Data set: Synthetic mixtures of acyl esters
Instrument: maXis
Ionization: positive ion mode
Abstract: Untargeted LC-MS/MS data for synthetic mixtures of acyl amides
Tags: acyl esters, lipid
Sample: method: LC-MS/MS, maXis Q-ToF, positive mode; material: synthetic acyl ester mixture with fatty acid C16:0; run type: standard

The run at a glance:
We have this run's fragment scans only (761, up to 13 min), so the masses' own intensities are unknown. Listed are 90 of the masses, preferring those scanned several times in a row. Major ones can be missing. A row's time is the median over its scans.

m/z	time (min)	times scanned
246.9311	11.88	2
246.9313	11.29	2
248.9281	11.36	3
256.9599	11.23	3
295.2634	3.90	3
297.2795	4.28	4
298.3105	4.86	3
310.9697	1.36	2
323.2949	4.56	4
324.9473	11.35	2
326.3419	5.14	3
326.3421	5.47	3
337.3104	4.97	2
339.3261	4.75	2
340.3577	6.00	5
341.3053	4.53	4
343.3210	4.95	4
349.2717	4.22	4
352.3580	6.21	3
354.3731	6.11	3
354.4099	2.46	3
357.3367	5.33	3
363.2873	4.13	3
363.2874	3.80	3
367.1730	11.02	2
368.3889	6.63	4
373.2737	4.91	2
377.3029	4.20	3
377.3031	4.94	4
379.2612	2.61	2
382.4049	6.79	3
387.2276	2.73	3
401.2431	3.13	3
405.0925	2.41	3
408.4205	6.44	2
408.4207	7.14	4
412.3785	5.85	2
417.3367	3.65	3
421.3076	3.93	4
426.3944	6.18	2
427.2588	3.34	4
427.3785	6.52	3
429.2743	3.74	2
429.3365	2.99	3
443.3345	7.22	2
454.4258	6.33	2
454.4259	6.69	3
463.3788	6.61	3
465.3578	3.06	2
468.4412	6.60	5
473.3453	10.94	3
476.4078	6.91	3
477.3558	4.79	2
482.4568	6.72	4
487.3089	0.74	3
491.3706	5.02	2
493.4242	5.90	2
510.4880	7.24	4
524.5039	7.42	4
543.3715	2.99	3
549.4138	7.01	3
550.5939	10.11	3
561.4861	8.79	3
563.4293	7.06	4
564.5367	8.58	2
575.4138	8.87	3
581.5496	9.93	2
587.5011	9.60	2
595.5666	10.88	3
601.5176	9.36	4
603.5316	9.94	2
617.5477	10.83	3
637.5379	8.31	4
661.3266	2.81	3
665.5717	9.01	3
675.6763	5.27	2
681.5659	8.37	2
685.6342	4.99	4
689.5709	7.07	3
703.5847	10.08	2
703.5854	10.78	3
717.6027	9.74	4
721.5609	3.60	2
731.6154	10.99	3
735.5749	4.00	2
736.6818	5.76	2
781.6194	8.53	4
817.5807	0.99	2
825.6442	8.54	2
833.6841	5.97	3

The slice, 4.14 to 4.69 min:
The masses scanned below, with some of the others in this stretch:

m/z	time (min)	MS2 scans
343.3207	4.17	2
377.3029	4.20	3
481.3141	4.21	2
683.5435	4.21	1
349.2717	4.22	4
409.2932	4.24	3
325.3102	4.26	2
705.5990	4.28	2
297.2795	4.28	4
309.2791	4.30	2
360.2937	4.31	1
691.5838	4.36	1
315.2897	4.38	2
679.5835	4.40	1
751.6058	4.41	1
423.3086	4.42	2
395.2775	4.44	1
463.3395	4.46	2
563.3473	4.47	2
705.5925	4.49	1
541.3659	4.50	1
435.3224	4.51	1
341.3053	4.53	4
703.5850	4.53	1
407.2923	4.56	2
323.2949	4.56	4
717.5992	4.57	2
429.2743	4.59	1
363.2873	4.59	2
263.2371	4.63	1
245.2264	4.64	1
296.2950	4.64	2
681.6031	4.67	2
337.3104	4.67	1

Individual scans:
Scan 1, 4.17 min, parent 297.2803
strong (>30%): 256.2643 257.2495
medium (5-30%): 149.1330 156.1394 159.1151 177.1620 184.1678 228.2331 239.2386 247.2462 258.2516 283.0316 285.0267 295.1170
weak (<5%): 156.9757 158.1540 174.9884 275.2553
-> Best ion formula, uncertain: C19H37O2+. This scan alone may not settle the call. Some main peaks are unassigned, so the spectrum may be mixed.

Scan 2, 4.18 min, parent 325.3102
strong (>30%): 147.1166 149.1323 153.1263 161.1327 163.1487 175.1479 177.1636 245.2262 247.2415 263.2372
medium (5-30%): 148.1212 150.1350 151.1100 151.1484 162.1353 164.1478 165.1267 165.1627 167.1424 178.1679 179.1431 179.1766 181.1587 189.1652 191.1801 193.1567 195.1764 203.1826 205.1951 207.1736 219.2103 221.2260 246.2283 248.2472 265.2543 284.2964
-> Likely formula C21H40O2 ([M+H]+, ion C21H41O2+). (p = 0.98).
Annotated peaks: 147.1166 = C11H15+; 149.1323 = C11H17+; 151.1484 = C11H19+ loss of C10H22O2; 153.1263 = C10H17O+ loss of C11H24O; 161.1327 = C12H17+; 163.1487 = C12H19+; 165.1267 = C11H17O+; 165.1627 = C12H21+ loss of C9H20O2; 167.1424 = C11H19O+ loss of C10H22O; 175.1479 = C13H19+; 177.1636 = C13H21+; 181.1587 = C12H21O+ loss of C9H20O; 221.2260 = C16H29+ loss of C5H12O2; 245.2262 = C18H29+; 247.2415 = C18H31+; 263.2372 = C18H31O+

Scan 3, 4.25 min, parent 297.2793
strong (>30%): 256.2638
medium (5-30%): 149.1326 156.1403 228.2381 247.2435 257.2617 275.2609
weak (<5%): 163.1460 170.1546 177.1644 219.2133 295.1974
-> The ion is C19H37O2+. This scan alone may not settle the call. Some main peaks are unassigned, so the spectrum may be mixed.

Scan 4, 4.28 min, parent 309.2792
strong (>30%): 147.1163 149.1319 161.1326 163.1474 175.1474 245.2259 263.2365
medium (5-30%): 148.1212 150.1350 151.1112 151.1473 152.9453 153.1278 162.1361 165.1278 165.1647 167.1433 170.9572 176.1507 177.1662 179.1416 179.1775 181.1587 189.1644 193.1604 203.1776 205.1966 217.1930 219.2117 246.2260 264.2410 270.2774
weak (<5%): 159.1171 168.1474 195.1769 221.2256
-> Tentatively the lipid FA 18:2 ethyl ester (C20H36O2, [M+H]+). (p = 0.60).
Annotated peaks: 147.1163 = C11H15+; 149.1319 = C11H17+ loss of C9H20O2; 151.1112 = C10H15O+ loss of C10H22O; 151.1473 = C11H19+ loss of C9H18O2; 153.1278 = C10H17O+ loss of C10H20O; 159.1171 = C12H15+; 161.1326 = C12H17+; 163.1474 = C12H19+ loss of C8H18O2; 165.1278 = C11H17O+ loss of C9H20O; 167.1433 = C11H19O+ loss of C9H18O; 181.1587 = C12H21O+ loss of C8H16O; 221.2256 = C16H29+ loss of C4H8O2; 245.2259 = C18H29+; 263.2365 = C18H31O+ loss of C2H6O

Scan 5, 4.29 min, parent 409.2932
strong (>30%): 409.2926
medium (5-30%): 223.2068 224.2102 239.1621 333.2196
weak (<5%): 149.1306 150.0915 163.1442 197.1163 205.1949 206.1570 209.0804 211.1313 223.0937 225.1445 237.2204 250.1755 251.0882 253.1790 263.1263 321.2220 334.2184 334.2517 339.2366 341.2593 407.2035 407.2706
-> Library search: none. Formula: undetermined. By mass alone: 163.1442 C7H19N2O2+, 150.0915 C9H12NO+.

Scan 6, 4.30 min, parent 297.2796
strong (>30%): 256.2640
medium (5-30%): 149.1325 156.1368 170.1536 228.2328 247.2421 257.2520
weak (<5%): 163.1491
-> The ion is C19H37O2+. This scan alone may not settle the call. Some main peaks are unassigned, so the spectrum may be mixed.

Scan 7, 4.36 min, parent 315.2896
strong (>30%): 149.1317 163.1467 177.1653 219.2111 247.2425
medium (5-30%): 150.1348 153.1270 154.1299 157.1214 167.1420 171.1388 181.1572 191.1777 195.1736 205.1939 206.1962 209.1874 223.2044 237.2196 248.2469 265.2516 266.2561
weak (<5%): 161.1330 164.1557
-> Likely formula C19H38O3 ([M+H]+, ion C19H39O3+). (p = 0.99). Likely class: Fatty Acyls.
Annotated peaks: 149.1317 = C11H17+; 153.1270 = C10H17O+; 157.1214 = C9H17O2+ loss of C10H22O; 161.1330 = C12H17+; 167.1420 = C11H19O+; 219.2111 = C16H27+; 247.2425 = C18H31+; 265.2516 = C18H33O+

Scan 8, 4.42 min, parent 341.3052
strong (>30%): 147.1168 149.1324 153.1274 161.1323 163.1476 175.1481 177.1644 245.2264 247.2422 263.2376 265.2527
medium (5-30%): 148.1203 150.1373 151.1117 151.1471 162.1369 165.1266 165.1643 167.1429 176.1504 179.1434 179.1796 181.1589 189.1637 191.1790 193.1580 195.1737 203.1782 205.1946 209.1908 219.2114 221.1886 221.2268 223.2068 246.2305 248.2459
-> Likely formula C21H40O3 ([M+H]+, ion C21H41O3+). (p = 0.98). Likely class: Fatty Acyls.
Annotated peaks: 147.1168 = C11H15+; 149.1324 = C11H17+; 151.1117 = C10H15O+; 151.1471 = C11H19+ loss of C10H22O3; 153.1274 = C10H17O+ loss of C11H24O2; 161.1323 = C12H17+; 163.1476 = C12H19+; 165.1266 = C11H17O+; 165.1643 = C12H21+ loss of C9H20O3; 167.1429 = C11H19O+ loss of C10H22O2; 175.1481 = C13H19+; 177.1644 = C13H21+; 179.1434 = C12H19O+; 179.1796 = C13H23+ loss of C8H18O3; 181.1589 = C12H21O+ loss of C9H20O2; 195.1737 = C13H23O+ loss of C8H18O2; 209.1908 = C14H25O+ loss of C7H16O2; 221.2268 = C16H29+ loss of C5H12O3; 245.2264 = C18H29+; 247.2422 = C18H31+; 265.2527 = C18H33O+ loss of C3H8O2
Candidates for C21H40O3 [M+H]+, with the chance of each: 10% 12-propan-2-yloxyoctadec-9-enoic acid, CCCCCCC(CC=CCCCCCCCC(=O)O)OC(C)C; 90% none of these

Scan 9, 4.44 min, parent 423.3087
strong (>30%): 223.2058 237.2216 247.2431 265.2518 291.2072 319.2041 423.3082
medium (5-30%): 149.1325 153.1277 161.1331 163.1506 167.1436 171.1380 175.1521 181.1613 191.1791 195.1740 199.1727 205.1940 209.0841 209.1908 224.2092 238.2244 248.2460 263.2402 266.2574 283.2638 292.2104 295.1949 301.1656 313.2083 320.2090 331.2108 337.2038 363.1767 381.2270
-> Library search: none. Formula: undetermined. By mass alone: 171.1380 C10H19O2+, 153.1277 C10H17O+, 149.1325 C11H17+.

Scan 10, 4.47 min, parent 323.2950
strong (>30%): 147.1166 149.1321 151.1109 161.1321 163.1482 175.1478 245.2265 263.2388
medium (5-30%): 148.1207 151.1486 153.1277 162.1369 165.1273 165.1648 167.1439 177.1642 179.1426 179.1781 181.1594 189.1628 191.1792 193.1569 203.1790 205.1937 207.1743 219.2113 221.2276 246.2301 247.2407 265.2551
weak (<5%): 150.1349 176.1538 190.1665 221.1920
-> Comes out with scan 8, and together they fit one molecule, C21H40O3, as [M+H]+ there and [M+H-H2O]+ here. Going by this scan only: Tentatively the lipid FA 18:2 ester of isopropanol (C21H38O2, [M+H]+). (p = 0.63).
Annotated peaks: 147.1166 = C11H15+; 149.1321 = C11H17+ loss of C10H22O2; 151.1109 = C10H15O+ loss of C11H24O; 151.1486 = C11H19+ loss of C10H20O2; 153.1277 = C10H17O+ loss of C11H22O; 161.1321 = C12H17+; 163.1482 = C12H19+ loss of C9H20O2; 165.1273 = C11H17O+ loss of C10H22O; 175.1478 = C13H19+; 177.1642 = C13H21+ loss of C8H18O2; 179.1426 = C12H19O+ loss of C9H20O; 181.1594 = C12H21O+ loss of C9H18O; 191.1792 = C14H23+ loss of C7H16O2; 207.1743 = C14H23O+ loss of C7H16O; 219.2113 = C16H27+ loss of C5H12O2; 245.2265 = C18H29+

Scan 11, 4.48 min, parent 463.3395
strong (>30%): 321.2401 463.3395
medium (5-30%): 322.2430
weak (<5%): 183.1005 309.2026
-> Best ion formula, uncertain: C26H48NaO5+. This scan alone may not settle the call. (p = 0.78).
Annotated peaks: 183.1005 = C10H15O3+; 309.2026 = C16H30NaO4+ loss of C10H18O; 321.2401 = C18H34NaO3+ loss of C8H14O2; 463.3395 = precursor

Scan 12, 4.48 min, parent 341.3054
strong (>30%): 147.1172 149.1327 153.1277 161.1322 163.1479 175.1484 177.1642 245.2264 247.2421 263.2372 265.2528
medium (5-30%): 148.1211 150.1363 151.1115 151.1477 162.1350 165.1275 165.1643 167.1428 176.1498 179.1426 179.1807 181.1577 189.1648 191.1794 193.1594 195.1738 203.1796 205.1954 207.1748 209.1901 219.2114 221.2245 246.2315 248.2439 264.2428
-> The ion is C21H41O3+. (p = 1.00).
Annotated peaks: 147.1172 = C11H15+; 149.1327 = C11H17+; 151.1115 = C10H15O+; 151.1477 = C11H19+ loss of C10H22O3; 153.1277 = C10H17O+ loss of C11H24O2; 161.1322 = C12H17+; 163.1479 = C12H19+; 165.1275 = C11H17O+; 165.1643 = C12H21+ loss of C9H20O3; 167.1428 = C11H19O+ loss of C10H22O2; 175.1484 = C13H19+; 177.1642 = C13H21+; 179.1426 = C12H19O+; 181.1577 = C12H21O+ loss of C9H20O2; 195.1738 = C13H23O+ loss of C8H18O2; 209.1901 = C14H25O+ loss of C7H16O2; 245.2264 = C18H29+; 247.2421 = C18H31+; 263.2372 = C18H31O+; 265.2528 = C18H33O+ loss of C3H8O2

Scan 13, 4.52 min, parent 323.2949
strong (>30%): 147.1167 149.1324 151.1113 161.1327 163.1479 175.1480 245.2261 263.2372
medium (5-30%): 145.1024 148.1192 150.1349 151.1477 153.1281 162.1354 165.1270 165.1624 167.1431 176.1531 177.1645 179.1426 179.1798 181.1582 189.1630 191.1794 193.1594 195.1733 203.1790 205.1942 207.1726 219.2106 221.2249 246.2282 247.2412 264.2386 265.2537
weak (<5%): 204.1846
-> Elutes with scan 8, and together they fit one molecule, C21H40O3, as [M+H]+ there and [M+H-H2O]+ here. Without that clue: Tentatively the lipid FA 18:2 ester of isopropanol (C21H38O2, [M+H]+). (p = 0.63).
Annotated peaks: 147.1167 = C11H15+; 149.1324 = C11H17+ loss of C10H22O2; 151.1113 = C10H15O+ loss of C11H24O; 151.1477 = C11H19+ loss of C10H20O2; 153.1281 = C10H17O+ loss of C11H22O; 161.1327 = C12H17+; 163.1479 = C12H19+ loss of C9H20O2; 165.1270 = C11H17O+ loss of C10H22O; 167.1431 = C11H19O+ loss of C10H20O; 175.1480 = C13H19+; 177.1645 = C13H21+ loss of C8H18O2; 179.1426 = C12H19O+ loss of C9H20O; 179.1798 = C13H23+ loss of C8H16O2; 181.1582 = C12H21O+ loss of C9H18O; 191.1794 = C14H23+ loss of C7H16O2; 193.1594 = C13H21O+ loss of C8H18O; 195.1733 = C13H23O+ loss of C8H16O; 205.1942 = C15H25+ loss of C6H14O2; 219.2106 = C16H27+ loss of C5H12O2; 245.2261 = C18H29+; 247.2412 = C18H31+ loss of C3H8O2; 263.2372 = C18H31O+ loss of C3H8O

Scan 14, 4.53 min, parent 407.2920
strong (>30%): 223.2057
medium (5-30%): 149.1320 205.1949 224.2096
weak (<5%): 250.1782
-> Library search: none. Tentative formulas, best first: C21H44O5P+ 0.24; C23H39N2O4+ 0.11. By mass alone: 149.1320 C11H17+.

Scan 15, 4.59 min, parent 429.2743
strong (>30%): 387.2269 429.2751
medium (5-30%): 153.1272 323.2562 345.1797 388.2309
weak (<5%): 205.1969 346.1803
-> Best ion formula, uncertain: C25H37N2O4+. (p = 0.60).
Annotated peaks: 153.1272 = C10H17O+; 345.1797 = C19H25N2O4+ loss of C6H12; 387.2269 = C22H31N2O4+ loss of C3H6; 429.2751 = precursor

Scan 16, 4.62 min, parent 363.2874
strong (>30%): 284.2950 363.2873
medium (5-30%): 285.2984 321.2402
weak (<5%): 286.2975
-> Elutes with scan 8, and together they fit one molecule, C21H40O3, as [M+H]+ there and [M+Na]+ here. So this ion is probably C21H40NaO3+.

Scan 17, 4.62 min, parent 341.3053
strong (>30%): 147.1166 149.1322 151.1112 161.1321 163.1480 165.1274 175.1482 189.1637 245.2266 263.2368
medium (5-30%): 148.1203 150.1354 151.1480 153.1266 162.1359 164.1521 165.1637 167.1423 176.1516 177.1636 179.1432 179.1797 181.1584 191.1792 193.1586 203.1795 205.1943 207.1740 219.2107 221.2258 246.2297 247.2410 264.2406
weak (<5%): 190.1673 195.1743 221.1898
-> Likely formula C21H40O3 ([M+H]+, ion C21H41O3+). (p = 1.00). Likely class: Fatty Acyls.
Annotated peaks: 147.1166 = C11H15+; 149.1322 = C11H17+; 151.1112 = C10H15O+; 151.1480 = C11H19+ loss of C10H22O3; 153.1266 = C10H17O+ loss of C11H24O2; 161.1321 = C12H17+; 163.1480 = C12H19+; 165.1274 = C11H17O+; 165.1637 = C12H21+ loss of C9H20O3; 167.1423 = C11H19O+ loss of C10H22O2; 175.1482 = C13H19+; 177.1636 = C13H21+; 179.1432 = C12H19O+; 179.1797 = C13H23+ loss of C8H18O3; 181.1584 = C12H21O+ loss of C9H20O2; 195.1743 = C13H23O+ loss of C8H18O2; 221.2258 = C16H29+ loss of C5H12O3; 245.2266 = C18H29+; 247.2410 = C18H31+; 263.2368 = C18H31O+
Candidates for C21H40O3 [M+H]+, with the chance of each: 10% 12-propan-2-yloxyoctadec-9-enoic acid, CCCCCCC(CC=CCCCCCCCC(=O)O)OC(C)C; 90% none of these

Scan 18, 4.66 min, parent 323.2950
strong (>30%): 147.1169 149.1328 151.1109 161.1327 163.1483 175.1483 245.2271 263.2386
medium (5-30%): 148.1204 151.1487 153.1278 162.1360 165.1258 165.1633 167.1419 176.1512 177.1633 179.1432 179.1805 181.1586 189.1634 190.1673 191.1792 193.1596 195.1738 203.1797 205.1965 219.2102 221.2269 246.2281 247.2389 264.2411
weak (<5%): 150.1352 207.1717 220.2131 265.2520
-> This mass peaks at the same time as that of scan 8, and together they fit one molecule, C21H40O3, as [M+H]+ there and [M+H-H2O]+ here. So this ion is probably C21H39O2+.
Annotated peaks: 147.1169 = C11H15+; 149.1328 = C11H17+ loss of C10H22O2; 151.1109 = C10H15O+ loss of C11H24O; 151.1487 = C11H19+ loss of C10H20O2; 153.1278 = C10H17O+ loss of C11H22O; 161.1327 = C12H17+; 163.1483 = C12H19+ loss of C9H20O2; 165.1633 = C12H21+ loss of C9H18O2; 167.1419 = C11H19O+ loss of C10H20O; 175.1483 = C13H19+; 177.1633 = C13H21+ loss of C8H18O2; 179.1432 = C12H19O+ loss of C9H20O; 181.1586 = C12H21O+ loss of C9H18O; 191.1792 = C14H23+ loss of C7H16O2; 195.1738 = C13H23O+ loss of C8H16O; 219.2102 = C16H27+ loss of C5H12O2; 221.2269 = C16H29+ loss of C5H10O2; 245.2271 = C18H29+; 265.2520 = C18H33O+ loss of C3H6O

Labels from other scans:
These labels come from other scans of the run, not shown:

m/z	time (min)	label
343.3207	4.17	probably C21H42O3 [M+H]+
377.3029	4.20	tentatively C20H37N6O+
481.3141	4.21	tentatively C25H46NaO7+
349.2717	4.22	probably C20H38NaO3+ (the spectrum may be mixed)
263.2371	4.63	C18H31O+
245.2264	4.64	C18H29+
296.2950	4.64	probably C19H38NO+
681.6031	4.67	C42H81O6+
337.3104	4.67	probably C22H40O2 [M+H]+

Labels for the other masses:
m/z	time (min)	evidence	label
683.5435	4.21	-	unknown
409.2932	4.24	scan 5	unknown
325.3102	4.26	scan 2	probably C21H40O2 [M+H]+
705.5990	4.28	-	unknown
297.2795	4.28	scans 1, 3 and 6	tentatively C19H37O2+ (the spectrum may be mixed)
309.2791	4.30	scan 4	tentatively FA 18:2 ethyl ester, C20H36O2 [M+H]+
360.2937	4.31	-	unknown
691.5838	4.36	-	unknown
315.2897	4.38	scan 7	probably C19H38O3 [M+H]+
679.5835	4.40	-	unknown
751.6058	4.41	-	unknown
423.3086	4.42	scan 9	unknown
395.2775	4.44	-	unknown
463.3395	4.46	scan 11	tentatively C26H48NaO5+
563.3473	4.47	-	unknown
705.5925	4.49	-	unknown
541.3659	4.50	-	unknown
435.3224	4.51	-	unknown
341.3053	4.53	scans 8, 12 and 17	probably C21H40O3 [M+H]+
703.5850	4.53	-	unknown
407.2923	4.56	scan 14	unknown
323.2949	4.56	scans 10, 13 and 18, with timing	tentatively FA 18:2 ester of isopropanol, C21H38O2 [M+H]+, though it may just be [M+H-H2O]+ of the molecule that gives 341.3053 (C21H40O3)
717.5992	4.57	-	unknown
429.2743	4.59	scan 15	tentatively C25H37N2O4+
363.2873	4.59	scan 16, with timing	probably [M+Na]+ of the molecule that gives 341.3053 (C21H40O3)

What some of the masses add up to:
- At 4.53 min, 2 masses probably come from one molecule, C21H40O3: 341.3053 [M+H]+ and 363.2873 [M+Na]+.